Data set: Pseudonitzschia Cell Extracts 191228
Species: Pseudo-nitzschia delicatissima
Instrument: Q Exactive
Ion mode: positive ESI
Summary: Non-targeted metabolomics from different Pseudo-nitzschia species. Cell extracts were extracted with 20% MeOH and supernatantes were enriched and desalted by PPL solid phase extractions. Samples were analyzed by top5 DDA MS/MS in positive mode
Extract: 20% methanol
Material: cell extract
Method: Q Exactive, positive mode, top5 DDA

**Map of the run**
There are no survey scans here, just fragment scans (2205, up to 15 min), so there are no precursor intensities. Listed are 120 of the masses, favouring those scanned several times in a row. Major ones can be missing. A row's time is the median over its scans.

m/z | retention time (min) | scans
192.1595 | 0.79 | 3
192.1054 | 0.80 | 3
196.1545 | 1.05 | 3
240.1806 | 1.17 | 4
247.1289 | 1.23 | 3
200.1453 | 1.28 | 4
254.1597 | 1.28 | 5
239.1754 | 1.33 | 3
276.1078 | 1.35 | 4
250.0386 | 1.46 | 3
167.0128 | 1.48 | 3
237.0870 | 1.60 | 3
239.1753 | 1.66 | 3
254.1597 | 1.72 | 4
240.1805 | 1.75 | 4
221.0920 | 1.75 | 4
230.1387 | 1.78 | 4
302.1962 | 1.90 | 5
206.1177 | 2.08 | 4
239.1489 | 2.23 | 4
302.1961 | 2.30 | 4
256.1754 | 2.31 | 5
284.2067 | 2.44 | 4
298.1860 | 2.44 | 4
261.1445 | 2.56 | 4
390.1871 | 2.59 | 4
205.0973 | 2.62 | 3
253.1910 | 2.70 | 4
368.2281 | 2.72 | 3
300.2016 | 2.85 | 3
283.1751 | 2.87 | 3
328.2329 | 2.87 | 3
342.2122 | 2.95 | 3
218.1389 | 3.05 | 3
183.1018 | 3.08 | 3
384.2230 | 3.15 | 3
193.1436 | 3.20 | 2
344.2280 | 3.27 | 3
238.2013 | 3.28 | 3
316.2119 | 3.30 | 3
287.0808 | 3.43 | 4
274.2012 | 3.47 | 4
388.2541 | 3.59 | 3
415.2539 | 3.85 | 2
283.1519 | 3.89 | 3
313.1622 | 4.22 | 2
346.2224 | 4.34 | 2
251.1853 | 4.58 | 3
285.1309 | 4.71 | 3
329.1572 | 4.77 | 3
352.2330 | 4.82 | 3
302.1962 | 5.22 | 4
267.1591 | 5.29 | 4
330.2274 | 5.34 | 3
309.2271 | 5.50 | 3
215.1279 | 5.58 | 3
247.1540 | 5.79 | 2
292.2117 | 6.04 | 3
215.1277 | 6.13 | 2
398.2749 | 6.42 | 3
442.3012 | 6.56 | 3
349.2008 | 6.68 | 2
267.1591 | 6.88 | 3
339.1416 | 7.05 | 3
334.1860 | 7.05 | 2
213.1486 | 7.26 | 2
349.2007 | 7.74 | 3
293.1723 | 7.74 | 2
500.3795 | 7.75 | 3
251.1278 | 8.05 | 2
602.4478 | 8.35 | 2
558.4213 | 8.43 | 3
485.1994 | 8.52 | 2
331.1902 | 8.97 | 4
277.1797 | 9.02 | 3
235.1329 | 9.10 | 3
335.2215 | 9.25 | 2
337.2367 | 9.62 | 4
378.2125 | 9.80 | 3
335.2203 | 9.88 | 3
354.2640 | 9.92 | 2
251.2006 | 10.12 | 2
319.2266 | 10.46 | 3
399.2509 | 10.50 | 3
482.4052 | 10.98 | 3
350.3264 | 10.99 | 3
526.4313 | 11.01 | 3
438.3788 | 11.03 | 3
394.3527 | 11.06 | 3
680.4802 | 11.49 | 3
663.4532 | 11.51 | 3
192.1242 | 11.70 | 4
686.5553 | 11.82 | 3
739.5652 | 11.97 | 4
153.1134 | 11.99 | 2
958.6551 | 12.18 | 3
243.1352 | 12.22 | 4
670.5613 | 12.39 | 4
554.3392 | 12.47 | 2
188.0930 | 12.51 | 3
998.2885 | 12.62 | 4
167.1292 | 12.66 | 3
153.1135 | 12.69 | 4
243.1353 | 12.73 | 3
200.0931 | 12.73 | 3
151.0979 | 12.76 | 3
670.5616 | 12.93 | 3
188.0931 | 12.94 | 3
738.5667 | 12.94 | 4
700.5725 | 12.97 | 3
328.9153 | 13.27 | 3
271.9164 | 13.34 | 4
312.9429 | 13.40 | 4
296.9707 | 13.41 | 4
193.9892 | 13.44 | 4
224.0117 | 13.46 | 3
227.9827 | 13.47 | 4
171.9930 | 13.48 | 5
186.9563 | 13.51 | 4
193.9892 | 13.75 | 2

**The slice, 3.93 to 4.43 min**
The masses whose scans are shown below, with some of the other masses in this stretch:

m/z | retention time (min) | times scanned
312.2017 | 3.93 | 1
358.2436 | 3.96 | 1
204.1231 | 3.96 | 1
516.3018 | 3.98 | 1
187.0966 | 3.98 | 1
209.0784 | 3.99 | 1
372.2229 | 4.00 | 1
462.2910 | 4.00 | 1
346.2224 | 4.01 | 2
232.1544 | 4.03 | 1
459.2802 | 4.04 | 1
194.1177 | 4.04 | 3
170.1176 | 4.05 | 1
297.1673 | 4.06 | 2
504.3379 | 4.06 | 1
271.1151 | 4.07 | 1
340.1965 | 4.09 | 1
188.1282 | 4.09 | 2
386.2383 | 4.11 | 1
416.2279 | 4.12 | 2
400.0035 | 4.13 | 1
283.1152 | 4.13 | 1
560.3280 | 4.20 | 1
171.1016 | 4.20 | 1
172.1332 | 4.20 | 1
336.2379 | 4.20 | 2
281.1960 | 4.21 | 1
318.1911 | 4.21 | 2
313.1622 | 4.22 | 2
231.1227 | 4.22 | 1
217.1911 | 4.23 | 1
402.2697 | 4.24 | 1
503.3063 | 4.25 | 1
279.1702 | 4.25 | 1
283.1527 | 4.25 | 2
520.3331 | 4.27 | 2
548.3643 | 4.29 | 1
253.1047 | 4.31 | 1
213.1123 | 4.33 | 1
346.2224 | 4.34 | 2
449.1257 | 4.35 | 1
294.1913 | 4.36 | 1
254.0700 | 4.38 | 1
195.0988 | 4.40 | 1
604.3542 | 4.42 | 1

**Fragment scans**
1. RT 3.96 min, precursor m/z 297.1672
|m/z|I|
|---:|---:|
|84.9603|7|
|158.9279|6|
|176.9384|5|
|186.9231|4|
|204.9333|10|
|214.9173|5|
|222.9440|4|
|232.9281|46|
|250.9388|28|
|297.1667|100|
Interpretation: Likely inorganic or metal-containing ion.

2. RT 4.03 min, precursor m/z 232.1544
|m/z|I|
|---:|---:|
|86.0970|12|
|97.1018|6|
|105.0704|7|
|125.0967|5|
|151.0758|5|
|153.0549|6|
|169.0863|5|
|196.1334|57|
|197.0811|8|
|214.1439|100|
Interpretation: Composition C11H22NO4+; not identified further.
Peaks:
- 86.0970 C5H12N+
- 97.1018 C7H13+
- 105.0704 C8H9+
- 125.0967 C8H13O+
- 151.0758 C9H11O2+
- 169.0863 C9H13O3+
- 196.1334 C11H18NO2+ loss of 2 H2O
- 214.1439 C11H20NO3+ loss of H2O

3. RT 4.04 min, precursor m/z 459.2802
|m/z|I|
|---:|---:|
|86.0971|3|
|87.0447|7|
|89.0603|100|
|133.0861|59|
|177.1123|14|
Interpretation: Composition C20H43O11+; not identified further.
Peaks:
- 87.0447 C4H7O2+
- 89.0603 C4H9O2+
- 133.0861 C6H13O3+
- 177.1123 C8H17O4+

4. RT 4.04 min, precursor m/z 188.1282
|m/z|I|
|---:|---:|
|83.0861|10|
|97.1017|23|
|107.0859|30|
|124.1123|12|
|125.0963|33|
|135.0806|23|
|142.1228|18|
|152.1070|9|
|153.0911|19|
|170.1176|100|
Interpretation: Tentatively 9-amino-9-oxononanoic acid, NC(=O)CCCCCCCC(=O)O (C9H17NO3, [M+H]+). Class: Fatty Acyls.
Peaks:
- 83.0861 C6H11+
- 97.1017 C7H13+ loss of C2H5NO3
- 107.0859 C8H11+
- 124.1123 C8H14N+ loss of CH2O2 + H2O
- 125.0963 C8H13O+ loss of CH5NO2
- 135.0806 C9H11O+ loss of 2 H2O + NH3
- 142.1228 C8H16NO+ loss of CH2O2
- 152.1070 C9H14NO+ loss of 2 H2O
- 153.0911 C9H13O2+ loss of H2O + NH3
- 170.1176 C9H16NO2+ loss of H2O
Candidates for C9H17NO3 [M+H]+, with the chance of each:
- 53% 9-amino-9-oxononanoic acid, NC(=O)CCCCCCCC(=O)O
- 7% 8-amino-7-oxononanoic acid, CC(N)C(=O)CCCCCC(=O)O
- 5% 8-amino-2-methyl-8-oxooctanoic acid, CC(CCCCCC(N)=O)C(=O)O
- 35% none of these

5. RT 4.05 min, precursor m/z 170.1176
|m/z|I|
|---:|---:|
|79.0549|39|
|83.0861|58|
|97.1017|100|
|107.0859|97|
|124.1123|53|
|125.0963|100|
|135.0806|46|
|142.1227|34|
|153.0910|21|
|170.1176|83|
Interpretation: Comes out with scan 4, and the two masses fit one molecule, C9H17NO3, as [M+H]+ there and [M+H-H2O]+ here. The ion is then C9H16NO2+.
Peaks:
- 79.0549 C6H7+ loss of C3H9NO2
- 83.0861 C6H11+ loss of C3H5NO2
- 97.1017 C7H13+ loss of C2H3NO2
- 107.0859 C8H11+ loss of CH5NO2
- 124.1123 C8H14N+ loss of CH2O2
- 125.0963 C8H13O+ loss of CH3NO
- 135.0806 C9H11O+ loss of H2O + NH3
- 142.1227 C8H16NO+ loss of CO
- 153.0910 C9H13O2+ loss of NH3
- 170.1176 precursor

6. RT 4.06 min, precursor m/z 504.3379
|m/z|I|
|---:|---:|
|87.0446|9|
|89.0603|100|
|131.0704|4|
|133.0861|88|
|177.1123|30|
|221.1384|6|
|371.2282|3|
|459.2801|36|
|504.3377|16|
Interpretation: Tentatively CCOCCOCCOCCOCCOCCOCCOCCOCCOCCOCCO (C22H46O11, [M+NH4]+).
Peaks:
- 87.0446 C4H7O2+
- 89.0603 C4H9O2+
- 133.0861 C6H13O3+
- 177.1123 C8H17O4+
- 221.1384 C10H21O5+
- 459.2801 C20H43O11+ loss of C2H7N
- 504.3377 precursor
Candidates for C22H46O11 [M+NH4]+, with the chance of each:
- 64% CCOCCOCCOCCOCCOCCOCCOCCOCCOCCOCCO
- 3% OCCOCCOCCOCCOCCCCOCCOCCOCCOCCOCCO
- 33% none of these

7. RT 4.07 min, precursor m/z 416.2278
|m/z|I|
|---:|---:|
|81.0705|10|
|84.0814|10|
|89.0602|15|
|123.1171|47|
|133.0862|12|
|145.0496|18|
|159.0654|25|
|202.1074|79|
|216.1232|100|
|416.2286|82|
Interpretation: Likely formula C20H33NO8 ([M+H]+, ion C20H34NO8+).
Peaks:
- 81.0705 C6H9+
- 84.0814 C5H10N+
- 89.0602 C4H9O2+
- 123.1171 C9H15+
- 133.0862 C6H13O3+
- 145.0496 C6H9O4+
- 159.0654 C7H11O4+
- 202.1074 C9H16NO4+
- 216.1232 C10H18NO4+
- 416.2286 precursor

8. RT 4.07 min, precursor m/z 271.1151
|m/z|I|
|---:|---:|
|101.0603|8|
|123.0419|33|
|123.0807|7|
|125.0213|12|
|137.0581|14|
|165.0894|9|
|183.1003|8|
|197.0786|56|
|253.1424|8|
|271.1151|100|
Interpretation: Ion formula probably C11H20NaO6+.
Peaks:
- 101.0603 C5H9O2+
- 123.0419 C5H8NaO2+
- 123.0807 C8H11O+
- 125.0213 C4H6NaO3+
- 137.0581 C6H10NaO2+
- 165.0894 C8H14NaO2+
- 183.1003 C8H16NaO3+ loss of C3H4O3
- 197.0786 C8H14NaO4+ loss of C3H6O2
- 271.1151 precursor

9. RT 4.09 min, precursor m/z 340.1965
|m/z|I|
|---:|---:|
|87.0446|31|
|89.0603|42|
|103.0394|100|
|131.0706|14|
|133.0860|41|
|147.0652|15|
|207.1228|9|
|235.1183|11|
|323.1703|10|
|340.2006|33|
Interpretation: Tentatively 1,4,7,10,13,16,19-heptaoxacyclohenicosan-2-one, O=C1COCCOCCOCCOCCOCCOCCO1 (C14H26O8, [M+NH4]+).
Peaks:
- 87.0446 C4H7O2+
- 89.0603 C4H9O2+
- 103.0394 C4H7O3+
- 131.0706 C6H11O3+
- 133.0860 C6H13O3+
- 147.0652 C6H11O4+
- 207.1228 C9H19O5+
- 235.1183 C10H19O6+
- 323.1703 C14H27O8+ loss of NH3
- 340.2006 precursor
Candidates for C14H26O8 [M+NH4]+, with the chance of each:
- 64% 1,4,7,10,13,16,19-heptaoxacyclohenicosan-2-one, O=C1COCCOCCOCCOCCOCCOCCO1
- 36% none of these

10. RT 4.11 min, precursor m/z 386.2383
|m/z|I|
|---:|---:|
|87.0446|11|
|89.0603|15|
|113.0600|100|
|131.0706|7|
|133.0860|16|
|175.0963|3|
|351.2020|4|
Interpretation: Likely formula C16H32O9 ([M+NH4]+, ion C16H36NO9+).
Peaks:
- 87.0446 C4H7O2+
- 89.0603 C4H9O2+
- 113.0600 C6H9O2+
- 131.0706 C6H11O3+
- 133.0860 C6H13O3+
- 351.2020 C16H31O8+ loss of H2O + NH3

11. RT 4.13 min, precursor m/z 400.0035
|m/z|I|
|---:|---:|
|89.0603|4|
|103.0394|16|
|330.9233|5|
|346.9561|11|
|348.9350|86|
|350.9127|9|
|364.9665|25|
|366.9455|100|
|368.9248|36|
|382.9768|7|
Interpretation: Likely inorganic or metal-containing ion.

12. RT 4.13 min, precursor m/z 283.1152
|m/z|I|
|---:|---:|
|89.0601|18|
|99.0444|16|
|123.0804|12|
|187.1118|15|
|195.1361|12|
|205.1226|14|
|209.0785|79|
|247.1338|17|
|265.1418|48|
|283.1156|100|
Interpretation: Ion formula probably C12H20NaO6+.
Peaks:
- 89.0601 C4H9O2+
- 99.0444 C5H7O2+
- 123.0804 C8H11O+
- 195.1361 C10H20NaO2+ loss of C2O4
- 209.0785 C9H14NaO4+ loss of C3H6O2
- 283.1156 precursor
Candidates for C12H20O6 [M+Na]+, with the chance of each:
- 32% 1,2,3-tripropanoylglycerol, CCC(=O)OCC(COC(=O)CC)OC(=O)CC
- 17% 1-[2,3-bis(2-oxopropoxy)propoxy]propan-2-one, CC(=O)COCC(COCC(C)=O)OCC(C)=O
- 51% none of these

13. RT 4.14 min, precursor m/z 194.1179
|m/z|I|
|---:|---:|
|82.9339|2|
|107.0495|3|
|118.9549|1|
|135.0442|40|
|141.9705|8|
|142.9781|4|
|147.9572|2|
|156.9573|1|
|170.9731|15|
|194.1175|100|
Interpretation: Composition C11H16NO2+; not identified further. This scan alone may not settle the call.
Peaks:
- 107.0495 C7H7O+ loss of C4H9NO
- 135.0442 C8H7O2+ loss of C3H9N
- 194.1175 precursor

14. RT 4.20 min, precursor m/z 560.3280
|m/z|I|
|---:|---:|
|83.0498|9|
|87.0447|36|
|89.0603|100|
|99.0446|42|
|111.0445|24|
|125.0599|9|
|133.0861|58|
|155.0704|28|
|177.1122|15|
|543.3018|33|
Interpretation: Likely formula C24H46O13 ([M+NH4]+, ion C24H50NO13+).
Peaks:
- 83.0498 C5H7O+
- 87.0447 C4H7O2+
- 89.0603 C4H9O2+
- 99.0446 C5H7O2+
- 111.0445 C6H7O2+
- 125.0599 C7H9O2+
- 133.0861 C6H13O3+
- 155.0704 C8H11O3+
- 177.1122 C8H17O4+
- 543.3018 C24H47O13+ loss of NH3

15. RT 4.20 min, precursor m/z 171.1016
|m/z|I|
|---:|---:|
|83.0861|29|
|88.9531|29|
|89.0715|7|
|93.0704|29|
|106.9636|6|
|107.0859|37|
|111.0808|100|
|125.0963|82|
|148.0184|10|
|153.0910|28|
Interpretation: Composition C9H15O3+; not identified further.
Peaks:
- 83.0861 C6H11+ loss of C3H4O3
- 93.0704 C7H9+ loss of C2H6O3
- 107.0859 C8H11+ loss of CH2O2 + H2O
- 111.0808 C7H11O+ loss of C2H4O2
- 125.0963 C8H13O+ loss of CH2O2
- 153.0910 C9H13O2+ loss of H2O

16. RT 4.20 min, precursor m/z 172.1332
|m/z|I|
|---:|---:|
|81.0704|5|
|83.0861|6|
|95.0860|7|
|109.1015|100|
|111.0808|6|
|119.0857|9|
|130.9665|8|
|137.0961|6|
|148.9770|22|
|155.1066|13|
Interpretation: Likely formula C9H14O2 ([M+NH4]+, ion C9H18NO2+).
Peaks:
- 81.0704 C6H9+ loss of C3H9NO2
- 83.0861 C6H11+ loss of C3H7NO2
- 95.0860 C7H11+ loss of C2H7NO2
- 109.1015 C8H13+ loss of CH5NO2
- 111.0808 C7H11O+ loss of C2H7NO
- 119.0857 C9H11+ loss of 2 H2O + NH3
- 137.0961 C9H13O+ loss of H2O + NH3
- 155.1066 C9H15O2+ loss of NH3

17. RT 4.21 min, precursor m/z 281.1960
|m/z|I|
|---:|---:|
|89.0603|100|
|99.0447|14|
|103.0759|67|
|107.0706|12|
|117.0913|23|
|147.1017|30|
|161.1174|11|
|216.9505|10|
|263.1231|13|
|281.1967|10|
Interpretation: Likely formula C13H28O6 ([M+H]+, ion C13H29O6+).
Peaks:
- 89.0603 C4H9O2+
- 99.0447 C5H7O2+
- 103.0759 C5H11O2+
- 107.0706 C4H11O3+
- 117.0913 C6H13O2+
- 147.1017 C7H15O3+
- 161.1174 C8H17O3+
- 281.1967 precursor

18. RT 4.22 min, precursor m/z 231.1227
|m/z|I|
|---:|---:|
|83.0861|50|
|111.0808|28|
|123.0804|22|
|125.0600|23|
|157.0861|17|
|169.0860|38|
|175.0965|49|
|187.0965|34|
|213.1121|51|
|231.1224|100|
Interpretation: A weak lead: MG 8:1;O2, C11H20O6, [M+H-H2O]+.
Peaks:
- 83.0861 C6H11+
- 111.0808 C7H11O+
- 123.0804 C8H11O+
- 125.0600 C7H9O2+
- 157.0861 C8H13O3+ loss of C3H6O2
- 169.0860 C9H13O3+ loss of C2H6O2
- 175.0965 C8H15O4+ loss of C3H4O
- 187.0965 C9H15O4+ loss of C2H4O
- 213.1121 C11H17O4+ loss of H2O
- 231.1224 precursor

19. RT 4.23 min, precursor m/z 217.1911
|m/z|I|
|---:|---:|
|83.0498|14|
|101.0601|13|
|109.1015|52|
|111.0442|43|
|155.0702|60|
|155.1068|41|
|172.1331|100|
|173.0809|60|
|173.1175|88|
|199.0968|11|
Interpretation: Possibly a dimer of the ion at 109.1015. Neutral losses: C2H7N to 172.1331. By mass alone: 172.1331 C9H18NO2+, 109.1015 C8H13+, 101.0601 C5H9O2+.

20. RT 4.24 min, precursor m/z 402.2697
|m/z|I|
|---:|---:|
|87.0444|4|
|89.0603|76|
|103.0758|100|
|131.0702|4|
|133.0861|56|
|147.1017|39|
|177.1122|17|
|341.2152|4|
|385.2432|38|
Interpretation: Likely COCCOCCOCCOCCOCCOCCOCCOCCO (C17H36O9, [M+NH4]+).
Peaks:
- 87.0444 C4H7O2+
- 89.0603 C4H9O2+
- 103.0758 C5H11O2+
- 133.0861 C6H13O3+
- 147.1017 C7H15O3+
- 177.1122 C8H17O4+
- 385.2432 C17H37O9+ loss of NH3
Candidates for C17H36O9 [M+NH4]+, with the chance of each:
- 77% COCCOCCOCCOCCOCCOCCOCCOCCO
- 23% none of these

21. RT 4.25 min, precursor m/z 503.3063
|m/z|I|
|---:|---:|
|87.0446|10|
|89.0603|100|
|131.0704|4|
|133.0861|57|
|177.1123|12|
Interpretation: Neutral formula C22H46O12 ([M+H]+); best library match undecaethylene glycol, SMILES OCCOCCOCCOCCOCCOCCOCCOCCOCCOCCOCCO.
Peaks:
- 87.0446 C4H7O2+
- 89.0603 C4H9O2+
- 131.0704 C6H11O3+
- 133.0861 C6H13O3+
- 177.1123 C8H17O4+

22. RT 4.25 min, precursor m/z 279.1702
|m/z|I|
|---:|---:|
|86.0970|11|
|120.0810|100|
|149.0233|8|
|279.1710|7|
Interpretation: Tentatively H-Phe-Leu-OH, CC(C)CC(NC(=O)C(N)Cc1ccccc1)C(=O)O or a related isomer (C15H22N2O3, [M+H]+).
Peaks:
- 86.0970 C5H12N+
- 120.0810 C8H10N+
- 149.0233 C8H5O3+
- 279.1710 precursor

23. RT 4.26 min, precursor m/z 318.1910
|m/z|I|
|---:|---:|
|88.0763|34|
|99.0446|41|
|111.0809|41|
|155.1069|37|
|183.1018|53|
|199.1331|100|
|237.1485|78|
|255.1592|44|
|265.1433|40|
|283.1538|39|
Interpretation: Ion formula probably C15H28NO6+.
Peaks:
- 88.0763 C4H10NO+
- 99.0446 C5H7O2+
- 111.0809 C7H11O+
- 155.1069 C9H15O2+
- 183.1018 C10H15O3+
- 199.1331 C11H19O3+
- 237.1485 C14H21O3+
- 255.1592 C14H23O4+ loss of CH5NO2
- 265.1433 C15H21O4+ loss of 2 H2O + NH3
- 283.1538 C15H23O5+ loss of H2O + NH3

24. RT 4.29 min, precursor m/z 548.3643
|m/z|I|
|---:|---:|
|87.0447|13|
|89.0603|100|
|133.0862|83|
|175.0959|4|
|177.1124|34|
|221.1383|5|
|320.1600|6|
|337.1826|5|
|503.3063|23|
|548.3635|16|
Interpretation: Likely formula C24H50O12 ([M+NH4]+, ion C24H54NO12+).
Peaks:
- 87.0447 C4H7O2+
- 89.0603 C4H9O2+
- 133.0862 C6H13O3+
- 177.1124 C8H17O4+
- 221.1383 C10H21O5+
- 503.3063 C22H47O12+ loss of C2H7N
- 548.3635 precursor
Candidates for C24H50O12 [M+NH4]+, with the chance of each:
- 13% CCOCCOCCOCCOCCOCCOCCOCCOCCOCCOCCOCCO (in silico)
- 87% none of these

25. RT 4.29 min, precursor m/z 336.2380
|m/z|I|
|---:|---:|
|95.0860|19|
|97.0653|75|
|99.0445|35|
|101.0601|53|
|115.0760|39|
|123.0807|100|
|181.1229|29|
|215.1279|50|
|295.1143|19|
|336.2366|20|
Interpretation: Likely formula C16H30O6 ([M+NH4]+, ion C16H34NO6+).
Peaks:
- 95.0860 C7H11+
- 97.0653 C6H9O+
- 99.0445 C5H7O2+
- 101.0601 C5H9O2+
- 115.0760 C6H11O2+
- 123.0807 C8H11O+
- 181.1229 C11H17O2+
- 336.2366 precursor

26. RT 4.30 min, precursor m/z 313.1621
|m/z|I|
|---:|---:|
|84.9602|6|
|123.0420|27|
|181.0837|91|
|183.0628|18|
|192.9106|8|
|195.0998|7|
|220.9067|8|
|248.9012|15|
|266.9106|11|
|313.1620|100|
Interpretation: Likely formula C14H26O6 ([M+Na]+, ion C14H26NaO6+).
Peaks:
- 123.0420 C5H8NaO2+
- 181.0837 C8H14NaO3+
- 183.0628 C7H12NaO4+
- 195.0998 C9H16NaO3+
- 313.1620 precursor

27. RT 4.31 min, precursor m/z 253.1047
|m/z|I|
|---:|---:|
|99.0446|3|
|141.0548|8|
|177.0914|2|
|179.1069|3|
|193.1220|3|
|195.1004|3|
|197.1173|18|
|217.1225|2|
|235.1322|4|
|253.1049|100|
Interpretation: Ion formula probably C11H18NaO5+. Another ion of the same compound would help confirm this.
Peaks:
- 99.0446 C5H7O2+
- 141.0548 C7H9O3+
- 177.0914 C11H13O2+
- 179.1069 C11H15O2+
- 195.1004 C9H16NaO3+ loss of C2H2O2
- 253.1049 precursor

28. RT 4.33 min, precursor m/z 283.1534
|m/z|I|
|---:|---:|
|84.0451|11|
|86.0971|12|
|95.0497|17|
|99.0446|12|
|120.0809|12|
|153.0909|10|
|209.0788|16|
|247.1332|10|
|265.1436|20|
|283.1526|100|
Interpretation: Neutral losses: H2O to 265.1436, 2 H2O to 247.1332. By mass alone: 120.0809 C8H10N+, 99.0446 C5H7O2+, 95.0497 C6H7O+.

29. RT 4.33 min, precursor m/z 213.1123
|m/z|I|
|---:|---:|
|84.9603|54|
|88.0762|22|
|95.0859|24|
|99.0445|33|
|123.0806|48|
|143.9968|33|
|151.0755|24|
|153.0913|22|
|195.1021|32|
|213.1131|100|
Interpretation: Composition C11H17O4+; not identified further.
Peaks:
- 95.0859 C7H11+
- 99.0445 C5H7O2+
- 123.0806 C8H11O+ loss of C3H6O3
- 151.0755 C9H11O2+ loss of C2H6O2
- 153.0913 C9H13O2+ loss of C2H4O2
- 195.1021 C11H15O3+ loss of H2O
- 213.1131 precursor

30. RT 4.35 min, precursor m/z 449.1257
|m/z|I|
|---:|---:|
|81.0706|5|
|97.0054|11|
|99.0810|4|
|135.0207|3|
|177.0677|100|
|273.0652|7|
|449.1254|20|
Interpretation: Tentatively CCC1(COP(C)(=O)OCC2(CC)COP(C)(=O)OC2)COP(C)(=O)OC1 (C15H31O9P3, [M+H]+).
Peaks:
- 81.0706 C6H9+
- 97.0054 CH6O3P+
- 99.0810 C6H11O+
- 177.0677 C7H14O3P+
- 273.0652 C8H19O6P2+
- 449.1254 precursor
Candidates for C15H31O9P3 [M+H]+, with the chance of each:
- 68% CCC1(COP(C)(=O)OCC2(CC)COP(C)(=O)OC2)COP(C)(=O)OC1
- 32% none of these

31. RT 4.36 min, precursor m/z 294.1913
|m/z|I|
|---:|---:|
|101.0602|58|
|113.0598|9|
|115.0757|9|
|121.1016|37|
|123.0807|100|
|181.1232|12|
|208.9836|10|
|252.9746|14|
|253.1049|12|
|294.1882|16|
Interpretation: Ion formula probably C13H28NO6+. The call may need more than this one scan.
Peaks:
- 101.0602 C5H9O2+
- 113.0598 C6H9O2+
- 115.0757 C6H11O2+
- 121.1016 C9H13+
- 123.0807 C8H11O+
- 181.1232 C11H17O2+

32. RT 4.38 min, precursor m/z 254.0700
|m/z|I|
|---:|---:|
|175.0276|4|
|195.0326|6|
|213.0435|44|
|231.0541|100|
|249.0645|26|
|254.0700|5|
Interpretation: Likely metal adduct ion.

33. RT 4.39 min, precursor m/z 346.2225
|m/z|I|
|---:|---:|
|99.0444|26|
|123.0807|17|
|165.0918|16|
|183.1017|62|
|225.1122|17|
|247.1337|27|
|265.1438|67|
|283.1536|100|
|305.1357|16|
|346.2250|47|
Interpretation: Likely formula C17H28O6 ([M+NH4]+, ion C17H32NO6+).
Peaks:
- 99.0444 C5H7O2+
- 123.0807 C8H11O+
- 165.0918 C10H13O2+
- 183.1017 C10H15O3+
- 247.1337 C15H19O3+
- 265.1438 C15H21O4+
- 346.2250 precursor

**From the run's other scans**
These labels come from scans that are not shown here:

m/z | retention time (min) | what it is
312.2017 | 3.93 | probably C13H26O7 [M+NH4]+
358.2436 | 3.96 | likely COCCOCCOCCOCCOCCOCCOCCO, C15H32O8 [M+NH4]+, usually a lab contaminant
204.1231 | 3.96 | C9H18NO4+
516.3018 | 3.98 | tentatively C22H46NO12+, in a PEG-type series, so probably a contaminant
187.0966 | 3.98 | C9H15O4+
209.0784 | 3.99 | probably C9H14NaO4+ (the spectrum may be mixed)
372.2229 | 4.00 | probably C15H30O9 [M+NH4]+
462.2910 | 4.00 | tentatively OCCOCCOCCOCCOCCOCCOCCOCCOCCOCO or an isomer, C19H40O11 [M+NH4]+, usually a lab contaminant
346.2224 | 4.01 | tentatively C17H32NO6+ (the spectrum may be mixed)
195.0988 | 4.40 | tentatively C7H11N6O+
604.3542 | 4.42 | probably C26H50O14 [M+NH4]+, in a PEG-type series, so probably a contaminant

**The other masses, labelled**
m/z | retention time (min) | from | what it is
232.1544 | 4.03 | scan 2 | C11H22NO4+
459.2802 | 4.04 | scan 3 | C20H43O11+, in a PEG-type series, so probably a contaminant
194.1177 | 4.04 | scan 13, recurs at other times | probably C11H16NO2+ (perhaps background, or a peak's tail)
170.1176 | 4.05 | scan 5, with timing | probably [M+H-H2O]+ of the molecule that gives 188.1282 (tentatively 9-amino-9-oxononanoic acid)
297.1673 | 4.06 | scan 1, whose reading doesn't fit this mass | unknown
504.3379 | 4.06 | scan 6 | tentatively CCOCCOCCOCCOCCOCCOCCOCCOCCOCCOCCO, C22H46O11 [M+NH4]+, usually a lab contaminant
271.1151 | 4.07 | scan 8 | tentatively C11H20NaO6+
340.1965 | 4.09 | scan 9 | tentatively 1,4,7,10,13,16,19-heptaoxacyclohenicosan-2-one, C14H26O8 [M+NH4]+, usually a lab contaminant
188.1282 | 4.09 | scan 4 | tentatively 9-amino-9-oxononanoic acid, C9H17NO3 [M+H]+
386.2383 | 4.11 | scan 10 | probably C16H32O9 [M+NH4]+, in a PEG-type series, so probably a contaminant
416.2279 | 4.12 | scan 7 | probably C20H33NO8 [M+H]+
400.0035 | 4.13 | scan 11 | probably an inorganic or metal-containing ion
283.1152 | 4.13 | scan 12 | tentatively C12H20NaO6+
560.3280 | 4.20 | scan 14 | probably C24H46O13 [M+NH4]+, in a PEG-type series, so probably a contaminant
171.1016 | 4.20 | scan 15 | C9H15O3+
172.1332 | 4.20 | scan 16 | probably C9H14O2 [M+NH4]+
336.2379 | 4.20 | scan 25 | probably C16H30O6 [M+NH4]+
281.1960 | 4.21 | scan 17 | probably C13H28O6 [M+H]+
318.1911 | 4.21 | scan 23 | tentatively C15H28NO6+
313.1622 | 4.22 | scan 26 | probably C14H26O6 [M+Na]+
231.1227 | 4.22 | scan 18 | tentatively MG 8:1;O2, C11H20O6 [M+H-H2O]+
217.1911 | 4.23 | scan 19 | unknown
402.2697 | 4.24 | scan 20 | likely COCCOCCOCCOCCOCCOCCOCCOCCO, C17H36O9 [M+NH4]+, usually a lab contaminant
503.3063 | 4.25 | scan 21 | putatively undecaethylene glycol, C22H46O12 [M+H]+, usually a lab contaminant
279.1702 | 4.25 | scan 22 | tentatively H-Phe-Leu-OH or an isomer, C15H22N2O3 [M+H]+
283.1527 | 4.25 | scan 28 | unknown
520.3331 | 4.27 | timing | probably [M+NH4]+ of the molecule that gives 503.3063 (putatively undecaethylene glycol), usually a lab contaminant
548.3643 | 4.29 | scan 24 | probably C24H50O12 [M+NH4]+, in a PEG-type series, so probably a contaminant
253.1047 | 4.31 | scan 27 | tentatively C11H18NaO5+
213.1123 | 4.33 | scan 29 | C11H17O4+
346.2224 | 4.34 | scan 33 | probably C17H28O6 [M+NH4]+
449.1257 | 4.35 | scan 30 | tentatively CCC1(COP(C)(=O)OCC2(CC)COP(C)(=O)OC2)COP(C)(=O)OC1, C15H31O9P3 [M+H]+, usually a lab contaminant
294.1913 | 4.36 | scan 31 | tentatively C13H28NO6+
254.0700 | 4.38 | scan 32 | probably a metal adduct ion

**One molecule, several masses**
- At 4.09 min, 2 masses probably come from one molecule, tentatively 9-amino-9-oxononanoic acid (C9H17NO3): 188.1282 [M+H]+ and 170.1176 [M+H-H2O]+.
- At 4.25 min, 2 masses probably come from one molecule, putatively undecaethylene glycol (C22H46O12), usually a lab contaminant: 503.3063 [M+H]+ and 520.3331 [M+NH4]+.